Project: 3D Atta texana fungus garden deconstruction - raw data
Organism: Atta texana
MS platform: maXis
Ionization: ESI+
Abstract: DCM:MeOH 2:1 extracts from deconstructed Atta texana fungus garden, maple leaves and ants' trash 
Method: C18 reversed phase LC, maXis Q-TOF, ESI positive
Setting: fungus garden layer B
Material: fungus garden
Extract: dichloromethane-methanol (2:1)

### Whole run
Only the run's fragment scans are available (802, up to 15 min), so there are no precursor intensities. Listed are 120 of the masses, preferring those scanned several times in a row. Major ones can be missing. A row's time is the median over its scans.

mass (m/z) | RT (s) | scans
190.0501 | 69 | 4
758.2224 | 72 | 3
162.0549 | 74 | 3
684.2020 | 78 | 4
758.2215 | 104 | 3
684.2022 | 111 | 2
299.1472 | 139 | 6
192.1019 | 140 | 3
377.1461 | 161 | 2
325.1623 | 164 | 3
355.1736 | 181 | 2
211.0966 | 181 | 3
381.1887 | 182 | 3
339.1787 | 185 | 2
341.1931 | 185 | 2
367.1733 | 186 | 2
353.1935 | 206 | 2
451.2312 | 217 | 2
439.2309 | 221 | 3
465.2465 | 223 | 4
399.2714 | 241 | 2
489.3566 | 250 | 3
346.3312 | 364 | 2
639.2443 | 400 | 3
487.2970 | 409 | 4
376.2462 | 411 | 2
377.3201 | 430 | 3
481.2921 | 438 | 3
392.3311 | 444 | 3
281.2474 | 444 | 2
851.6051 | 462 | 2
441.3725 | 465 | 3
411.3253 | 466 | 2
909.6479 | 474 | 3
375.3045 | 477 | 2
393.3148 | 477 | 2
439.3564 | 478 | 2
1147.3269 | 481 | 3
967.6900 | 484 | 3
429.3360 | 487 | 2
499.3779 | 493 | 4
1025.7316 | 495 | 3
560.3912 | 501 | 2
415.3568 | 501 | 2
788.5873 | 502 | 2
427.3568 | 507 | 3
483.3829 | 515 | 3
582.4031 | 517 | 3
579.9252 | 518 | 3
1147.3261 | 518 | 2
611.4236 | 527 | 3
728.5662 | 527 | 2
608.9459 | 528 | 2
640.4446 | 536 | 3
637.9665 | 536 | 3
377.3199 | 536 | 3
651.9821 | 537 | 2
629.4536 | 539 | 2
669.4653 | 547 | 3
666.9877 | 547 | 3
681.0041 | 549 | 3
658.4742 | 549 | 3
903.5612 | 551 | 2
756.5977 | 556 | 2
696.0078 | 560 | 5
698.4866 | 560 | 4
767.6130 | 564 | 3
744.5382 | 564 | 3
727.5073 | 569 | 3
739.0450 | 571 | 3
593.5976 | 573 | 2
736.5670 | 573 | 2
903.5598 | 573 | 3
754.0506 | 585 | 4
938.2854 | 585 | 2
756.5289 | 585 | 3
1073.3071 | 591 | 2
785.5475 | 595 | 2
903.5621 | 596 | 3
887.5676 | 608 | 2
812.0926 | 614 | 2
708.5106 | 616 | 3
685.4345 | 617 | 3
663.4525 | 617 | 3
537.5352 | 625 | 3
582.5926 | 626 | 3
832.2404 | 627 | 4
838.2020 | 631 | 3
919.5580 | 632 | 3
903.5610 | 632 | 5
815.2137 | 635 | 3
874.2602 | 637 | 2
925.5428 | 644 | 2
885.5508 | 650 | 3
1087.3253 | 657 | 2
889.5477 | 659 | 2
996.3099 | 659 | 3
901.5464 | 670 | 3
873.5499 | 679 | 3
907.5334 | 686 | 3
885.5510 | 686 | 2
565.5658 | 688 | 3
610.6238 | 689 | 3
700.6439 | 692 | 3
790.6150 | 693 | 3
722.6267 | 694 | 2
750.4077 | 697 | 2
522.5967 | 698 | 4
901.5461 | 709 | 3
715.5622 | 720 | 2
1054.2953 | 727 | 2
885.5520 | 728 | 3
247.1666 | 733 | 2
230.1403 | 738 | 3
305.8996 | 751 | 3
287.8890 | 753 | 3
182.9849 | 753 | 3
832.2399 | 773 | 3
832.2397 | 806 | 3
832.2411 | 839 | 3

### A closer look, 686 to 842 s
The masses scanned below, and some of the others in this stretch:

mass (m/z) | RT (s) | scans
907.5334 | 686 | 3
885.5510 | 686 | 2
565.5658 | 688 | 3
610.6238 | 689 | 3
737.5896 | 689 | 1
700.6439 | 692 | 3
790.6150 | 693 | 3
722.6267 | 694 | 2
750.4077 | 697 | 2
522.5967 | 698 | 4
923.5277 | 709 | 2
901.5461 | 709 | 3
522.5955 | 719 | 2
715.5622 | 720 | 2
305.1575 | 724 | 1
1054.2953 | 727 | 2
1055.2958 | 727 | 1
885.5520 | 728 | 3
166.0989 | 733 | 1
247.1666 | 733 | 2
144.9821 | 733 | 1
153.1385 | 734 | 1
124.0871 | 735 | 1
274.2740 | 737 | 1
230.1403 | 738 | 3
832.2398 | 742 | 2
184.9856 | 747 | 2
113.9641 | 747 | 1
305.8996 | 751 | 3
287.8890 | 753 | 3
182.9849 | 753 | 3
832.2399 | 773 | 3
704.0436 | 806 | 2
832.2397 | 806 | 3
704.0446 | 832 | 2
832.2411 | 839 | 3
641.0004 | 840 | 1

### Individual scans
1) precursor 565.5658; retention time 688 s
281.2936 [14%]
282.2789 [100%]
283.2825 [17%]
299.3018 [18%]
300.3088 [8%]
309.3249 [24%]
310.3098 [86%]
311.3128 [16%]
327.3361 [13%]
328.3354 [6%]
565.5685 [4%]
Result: Likely N-[2-(hexadecanoylamino)ethyl]octadecanamide, CCCCCCCCCCCCCCCCCC(=O)NCCNC(=O)CCCCCCCCCCCCCCC or a close isomer (C36H72N2O2, [M+H]+). Likely class: Fatty Acyls.

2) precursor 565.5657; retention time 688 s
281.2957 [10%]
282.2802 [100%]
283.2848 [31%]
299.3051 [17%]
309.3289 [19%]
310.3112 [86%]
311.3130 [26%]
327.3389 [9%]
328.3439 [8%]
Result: Likely N-[2-(hexadecanoylamino)ethyl]octadecanamide, CCCCCCCCCCCCCCCCCC(=O)NCCNC(=O)CCCCCCCCCCCCCCC or a close isomer (C36H72N2O2, [M+H]+). Likely class: Fatty Acyls. A better scan would help confirm this.

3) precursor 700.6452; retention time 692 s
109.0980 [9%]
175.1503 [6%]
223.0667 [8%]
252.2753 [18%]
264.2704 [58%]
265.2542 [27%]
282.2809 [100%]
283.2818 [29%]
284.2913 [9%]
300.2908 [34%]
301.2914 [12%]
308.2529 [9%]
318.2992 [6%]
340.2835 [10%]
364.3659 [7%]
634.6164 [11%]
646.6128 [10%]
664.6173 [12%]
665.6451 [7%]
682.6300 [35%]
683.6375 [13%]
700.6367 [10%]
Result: Composition C42H86NO6+; not identified further. A better scan would help confirm this.

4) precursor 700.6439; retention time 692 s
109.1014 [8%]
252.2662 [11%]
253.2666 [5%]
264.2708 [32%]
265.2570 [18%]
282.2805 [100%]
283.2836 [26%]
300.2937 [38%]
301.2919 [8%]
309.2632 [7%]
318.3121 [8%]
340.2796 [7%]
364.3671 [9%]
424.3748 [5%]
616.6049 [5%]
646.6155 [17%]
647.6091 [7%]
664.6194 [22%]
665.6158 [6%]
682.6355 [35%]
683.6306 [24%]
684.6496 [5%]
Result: Composition C42H86NO6+; not identified further. A better scan would help confirm this.

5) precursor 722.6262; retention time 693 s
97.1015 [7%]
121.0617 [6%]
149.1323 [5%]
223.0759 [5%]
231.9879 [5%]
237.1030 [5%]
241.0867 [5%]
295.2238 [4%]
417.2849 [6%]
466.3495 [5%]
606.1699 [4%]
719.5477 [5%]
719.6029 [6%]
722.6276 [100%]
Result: Composition C42H85NNaO6+; not identified further. This ion alone may not settle the call.

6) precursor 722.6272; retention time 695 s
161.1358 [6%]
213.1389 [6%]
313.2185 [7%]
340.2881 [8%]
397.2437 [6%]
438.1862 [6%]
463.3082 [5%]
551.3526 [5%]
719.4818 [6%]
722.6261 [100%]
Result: Composition C42H85NNaO6+; not identified further. This ion alone may not settle the call.

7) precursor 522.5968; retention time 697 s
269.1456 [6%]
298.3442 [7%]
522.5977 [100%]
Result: Composition C36H76N+; not identified further. A better scan would help confirm this.

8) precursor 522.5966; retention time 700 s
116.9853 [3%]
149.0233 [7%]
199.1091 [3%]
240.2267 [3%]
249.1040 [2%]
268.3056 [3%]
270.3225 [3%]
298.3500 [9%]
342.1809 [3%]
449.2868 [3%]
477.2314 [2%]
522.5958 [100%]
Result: Tentative composition C36H76N+.

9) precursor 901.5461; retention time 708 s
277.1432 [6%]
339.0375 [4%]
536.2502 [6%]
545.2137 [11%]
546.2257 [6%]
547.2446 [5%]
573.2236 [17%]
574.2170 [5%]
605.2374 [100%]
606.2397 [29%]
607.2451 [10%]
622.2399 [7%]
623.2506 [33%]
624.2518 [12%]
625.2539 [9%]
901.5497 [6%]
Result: [M+H]+ of C55H72N4O7; a weak lead is C=Cc1c(C)c2cc3nc(c4c5[nH]c(cc6nc(cc1[nH]2)C(C=O)=C6CC)c(C)c5C(=O)C4(O)C(=O)OC)C(CCC(=O)OCC=C(C)CCCC(C)CCCC(C)CCCC(C)C)C3C or something close to it. Likely class: Tetrapyrroles and derivatives.

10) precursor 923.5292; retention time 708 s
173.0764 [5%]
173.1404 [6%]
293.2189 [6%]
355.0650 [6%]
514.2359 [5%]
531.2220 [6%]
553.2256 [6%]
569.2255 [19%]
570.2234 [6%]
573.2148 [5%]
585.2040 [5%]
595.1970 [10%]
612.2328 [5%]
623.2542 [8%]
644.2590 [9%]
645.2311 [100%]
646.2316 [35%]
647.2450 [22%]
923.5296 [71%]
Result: Comes out with scan 9, and the two masses fit one molecule, C55H72N4O7, as [M+H]+ there and [M+Na]+ here. So this ion is probably C55H72N4NaO7+.

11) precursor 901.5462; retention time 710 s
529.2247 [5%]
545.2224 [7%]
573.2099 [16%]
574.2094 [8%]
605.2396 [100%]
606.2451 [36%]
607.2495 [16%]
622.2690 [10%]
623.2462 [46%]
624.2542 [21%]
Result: [M+H]+ of C55H72N4O7; a weak lead is C=Cc1c(C)c2cc3nc(c4c5[nH]c(cc6nc(cc1[nH]2)C(C=O)=C6CC)c(C)c5C(=O)C4(O)C(=O)OC)C(CCC(=O)OCC=C(C)CCCC(C)CCCC(C)CCCC(C)C)C3C or something close to it. Likely class: Tetrapyrroles and derivatives.

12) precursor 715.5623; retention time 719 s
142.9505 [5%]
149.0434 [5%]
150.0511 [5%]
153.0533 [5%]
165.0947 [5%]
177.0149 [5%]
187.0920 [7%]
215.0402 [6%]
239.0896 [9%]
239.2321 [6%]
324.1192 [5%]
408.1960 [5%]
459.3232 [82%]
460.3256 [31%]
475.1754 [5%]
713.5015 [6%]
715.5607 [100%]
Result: Tentative composition C46H76NaO4+.

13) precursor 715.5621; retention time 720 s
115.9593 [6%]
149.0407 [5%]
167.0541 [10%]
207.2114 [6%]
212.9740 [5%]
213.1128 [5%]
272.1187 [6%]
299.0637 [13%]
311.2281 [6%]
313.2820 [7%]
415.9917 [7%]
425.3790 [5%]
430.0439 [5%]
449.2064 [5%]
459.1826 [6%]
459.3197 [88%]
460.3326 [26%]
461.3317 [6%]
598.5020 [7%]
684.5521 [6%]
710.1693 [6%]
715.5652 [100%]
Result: Tentative composition C46H76NaO4+. This ion alone may not settle the call.

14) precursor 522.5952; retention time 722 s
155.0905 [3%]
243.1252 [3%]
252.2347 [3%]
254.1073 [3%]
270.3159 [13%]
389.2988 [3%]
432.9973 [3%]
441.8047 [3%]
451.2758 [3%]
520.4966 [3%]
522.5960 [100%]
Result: Tentative composition C36H76N+.

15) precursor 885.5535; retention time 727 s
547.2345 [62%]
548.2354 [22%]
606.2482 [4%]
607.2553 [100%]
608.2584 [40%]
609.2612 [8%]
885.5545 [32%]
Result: Assigned ions: 607.2553 C35H35N4O6+, 547.2345 C33H31N4O4+. C55H73N4O6+; most likely C55H72N4O6 as [M+H]+. No structure assigned. Likely class: Tetrapyrroles and derivatives.

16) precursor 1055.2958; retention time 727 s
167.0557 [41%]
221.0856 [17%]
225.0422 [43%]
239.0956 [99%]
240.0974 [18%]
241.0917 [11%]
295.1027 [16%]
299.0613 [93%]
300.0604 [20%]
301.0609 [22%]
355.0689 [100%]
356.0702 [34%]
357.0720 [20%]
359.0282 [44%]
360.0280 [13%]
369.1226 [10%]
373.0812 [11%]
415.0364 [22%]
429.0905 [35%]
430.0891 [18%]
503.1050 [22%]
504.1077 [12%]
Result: Reads as siloxane background ion.

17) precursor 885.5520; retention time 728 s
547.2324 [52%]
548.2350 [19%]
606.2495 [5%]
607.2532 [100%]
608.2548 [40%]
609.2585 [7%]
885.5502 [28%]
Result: C55H73N4O6+; most likely C55H72N4O6 as [M+H]+. No structure assigned. Likely class: Tetrapyrroles and derivatives.

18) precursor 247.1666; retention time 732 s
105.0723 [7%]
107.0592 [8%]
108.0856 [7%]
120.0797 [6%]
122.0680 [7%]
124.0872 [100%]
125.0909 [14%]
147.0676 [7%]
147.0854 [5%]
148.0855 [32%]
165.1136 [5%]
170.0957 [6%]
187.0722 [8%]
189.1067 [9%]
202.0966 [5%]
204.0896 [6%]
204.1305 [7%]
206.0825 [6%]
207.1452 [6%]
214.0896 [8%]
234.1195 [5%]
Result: Composition C12H19N6+; not identified further. A better scan would help confirm this.

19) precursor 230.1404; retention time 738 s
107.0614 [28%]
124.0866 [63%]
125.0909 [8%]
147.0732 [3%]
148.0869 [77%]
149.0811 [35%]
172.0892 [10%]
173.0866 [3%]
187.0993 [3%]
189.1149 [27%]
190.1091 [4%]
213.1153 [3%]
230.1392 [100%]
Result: Composition C12H16N5+; not identified further. Likely class: Diazines. A better scan would help confirm this.

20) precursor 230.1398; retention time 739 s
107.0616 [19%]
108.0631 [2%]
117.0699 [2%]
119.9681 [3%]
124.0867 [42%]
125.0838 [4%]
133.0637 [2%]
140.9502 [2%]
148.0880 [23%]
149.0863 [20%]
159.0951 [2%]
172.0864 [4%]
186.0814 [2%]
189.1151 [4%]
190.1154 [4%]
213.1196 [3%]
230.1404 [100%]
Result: Composition C12H16N5+; not identified further. A better scan would help confirm this.

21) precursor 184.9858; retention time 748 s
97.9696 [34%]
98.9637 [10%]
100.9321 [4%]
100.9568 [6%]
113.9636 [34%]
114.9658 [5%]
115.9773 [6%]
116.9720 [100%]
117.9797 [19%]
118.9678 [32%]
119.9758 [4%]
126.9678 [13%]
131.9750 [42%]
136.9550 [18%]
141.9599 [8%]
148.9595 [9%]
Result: Reads as inorganic or metal-containing ion. A better scan would help confirm this.

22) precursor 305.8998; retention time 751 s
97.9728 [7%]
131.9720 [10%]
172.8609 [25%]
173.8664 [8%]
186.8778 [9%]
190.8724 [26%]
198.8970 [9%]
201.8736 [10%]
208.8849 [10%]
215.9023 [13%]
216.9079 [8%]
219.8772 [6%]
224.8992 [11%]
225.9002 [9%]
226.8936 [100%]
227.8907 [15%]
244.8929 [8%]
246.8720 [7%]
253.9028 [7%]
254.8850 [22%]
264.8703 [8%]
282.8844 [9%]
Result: Reads as inorganic or metal-containing ion.

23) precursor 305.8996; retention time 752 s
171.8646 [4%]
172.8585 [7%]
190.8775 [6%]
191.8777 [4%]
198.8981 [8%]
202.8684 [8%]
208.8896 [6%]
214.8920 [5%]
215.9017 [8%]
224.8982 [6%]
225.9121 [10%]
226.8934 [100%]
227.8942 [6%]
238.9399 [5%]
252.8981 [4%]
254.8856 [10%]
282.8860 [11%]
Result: Reads as inorganic or metal-containing ion.

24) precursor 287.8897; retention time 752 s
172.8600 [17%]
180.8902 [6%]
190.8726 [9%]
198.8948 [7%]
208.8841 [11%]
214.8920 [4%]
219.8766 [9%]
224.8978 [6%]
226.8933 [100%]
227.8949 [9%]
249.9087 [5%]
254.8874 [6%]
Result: Reads as inorganic or metal-containing ion.

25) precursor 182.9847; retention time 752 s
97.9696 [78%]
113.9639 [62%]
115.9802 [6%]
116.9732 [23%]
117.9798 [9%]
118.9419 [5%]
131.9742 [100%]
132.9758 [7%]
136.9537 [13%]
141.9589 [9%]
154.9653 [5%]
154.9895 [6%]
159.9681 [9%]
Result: Reads as inorganic or metal-containing ion.

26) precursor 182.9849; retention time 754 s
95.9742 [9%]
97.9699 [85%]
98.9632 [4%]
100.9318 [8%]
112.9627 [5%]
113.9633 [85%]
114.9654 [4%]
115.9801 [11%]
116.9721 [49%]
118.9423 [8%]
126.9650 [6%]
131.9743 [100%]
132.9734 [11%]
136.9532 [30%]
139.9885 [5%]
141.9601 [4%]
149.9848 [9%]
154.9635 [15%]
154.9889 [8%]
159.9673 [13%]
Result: Reads as inorganic or metal-containing ion.

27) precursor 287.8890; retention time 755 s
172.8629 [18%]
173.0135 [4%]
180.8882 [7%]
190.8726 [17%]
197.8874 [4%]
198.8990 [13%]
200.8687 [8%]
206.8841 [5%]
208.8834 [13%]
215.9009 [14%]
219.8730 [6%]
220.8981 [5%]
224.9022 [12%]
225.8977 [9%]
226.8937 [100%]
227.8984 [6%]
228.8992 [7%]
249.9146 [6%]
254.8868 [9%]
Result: Reads as inorganic or metal-containing ion.

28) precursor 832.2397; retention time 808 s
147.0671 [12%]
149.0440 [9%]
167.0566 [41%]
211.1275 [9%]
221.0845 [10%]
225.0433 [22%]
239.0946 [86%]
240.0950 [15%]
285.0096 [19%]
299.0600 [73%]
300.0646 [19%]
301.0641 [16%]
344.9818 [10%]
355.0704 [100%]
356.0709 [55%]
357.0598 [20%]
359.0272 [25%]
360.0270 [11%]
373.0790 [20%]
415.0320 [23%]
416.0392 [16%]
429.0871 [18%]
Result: Reads as siloxane background ion.

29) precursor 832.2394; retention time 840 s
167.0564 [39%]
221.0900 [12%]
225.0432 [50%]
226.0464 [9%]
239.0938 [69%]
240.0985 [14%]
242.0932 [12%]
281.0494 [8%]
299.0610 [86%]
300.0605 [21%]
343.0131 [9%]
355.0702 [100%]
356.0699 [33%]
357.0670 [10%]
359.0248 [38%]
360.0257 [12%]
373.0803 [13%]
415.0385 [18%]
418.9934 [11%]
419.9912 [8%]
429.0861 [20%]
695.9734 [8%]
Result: Reads as siloxane background ion.

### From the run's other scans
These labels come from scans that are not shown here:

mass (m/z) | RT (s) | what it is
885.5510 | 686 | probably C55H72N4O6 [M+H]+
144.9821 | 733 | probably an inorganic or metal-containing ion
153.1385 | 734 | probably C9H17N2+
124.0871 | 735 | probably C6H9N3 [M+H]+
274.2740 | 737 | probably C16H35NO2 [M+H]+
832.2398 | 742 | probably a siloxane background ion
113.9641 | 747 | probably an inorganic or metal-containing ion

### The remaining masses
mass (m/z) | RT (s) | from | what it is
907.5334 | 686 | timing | probably [M+Na]+ of the molecule that gives 885.5510 (C55H72N4O6)
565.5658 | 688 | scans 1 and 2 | likely N-[2-(hexadecanoylamino)ethyl]octadecanamide or an isomer, C36H72N2O2 [M+H]+, usually a lab contaminant
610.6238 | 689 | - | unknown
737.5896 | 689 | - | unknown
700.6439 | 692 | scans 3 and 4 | probably C42H86NO6+
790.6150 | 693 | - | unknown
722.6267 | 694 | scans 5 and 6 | probably C42H85NNaO6+
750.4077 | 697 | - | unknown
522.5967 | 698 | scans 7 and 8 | probably C36H76N+
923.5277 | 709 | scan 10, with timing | probably [M+Na]+ of the molecule that gives 901.5461 (C55H72N4O7)
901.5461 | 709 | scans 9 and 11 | tentatively C=Cc1c(C)c2cc3nc(c4c5[nH]c(cc6nc(cc1[nH]2)C(C=O)=C6CC)c(C)c5C(=O)C4(O)C(=O)OC)C(CCC(=O)OCC=C(C)CCCC(C)CCCC(C)CCCC(C)C)C3C or an isomer, C55H72N4O7 [M+H]+
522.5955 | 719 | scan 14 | tentatively C36H76N+
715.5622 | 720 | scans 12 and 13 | tentatively C46H76NaO4+
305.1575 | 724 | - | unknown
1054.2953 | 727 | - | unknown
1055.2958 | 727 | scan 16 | probably a siloxane background ion
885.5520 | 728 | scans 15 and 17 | probably C55H72N4O6 [M+H]+
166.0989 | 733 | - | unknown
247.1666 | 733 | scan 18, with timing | probably [2M+H]+ of the molecule that gives 124.0871 (C6H9N3)
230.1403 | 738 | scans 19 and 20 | probably C12H16N5+
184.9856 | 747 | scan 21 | probably an inorganic or metal-containing ion
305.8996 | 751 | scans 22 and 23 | probably an inorganic or metal-containing ion
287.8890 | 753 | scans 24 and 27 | probably an inorganic or metal-containing ion
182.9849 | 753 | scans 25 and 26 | probably an inorganic or metal-containing ion
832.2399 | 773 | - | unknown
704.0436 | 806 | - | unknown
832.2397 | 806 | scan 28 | probably a siloxane background ion
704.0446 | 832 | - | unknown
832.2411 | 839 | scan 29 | probably a siloxane background ion
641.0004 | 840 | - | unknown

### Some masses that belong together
- At 686 s, 2 masses probably come from one molecule, C55H72N4O6: 885.5510 [M+H]+ and 907.5334 [M+Na]+.
- At 709 s, 2 masses probably come from one molecule, tentatively C=Cc1c(C)c2cc3nc(c4c5[nH]c(cc6nc(cc1[nH]2)C(C=O)=C6CC)c(C)c5C(=O)C4(O)C(=O)OC)C(CCC(=O)OCC=C(C)CCCC(C)CCCC(C)CCCC(C)C)C3C or an isomer (C55H72N4O7): 901.5461 [M+H]+ and 923.5277 [M+Na]+.
- At 735 s, 2 masses probably come from one molecule, C6H9N3: 124.0871 [M+H]+ and 247.1666 [2M+H]+.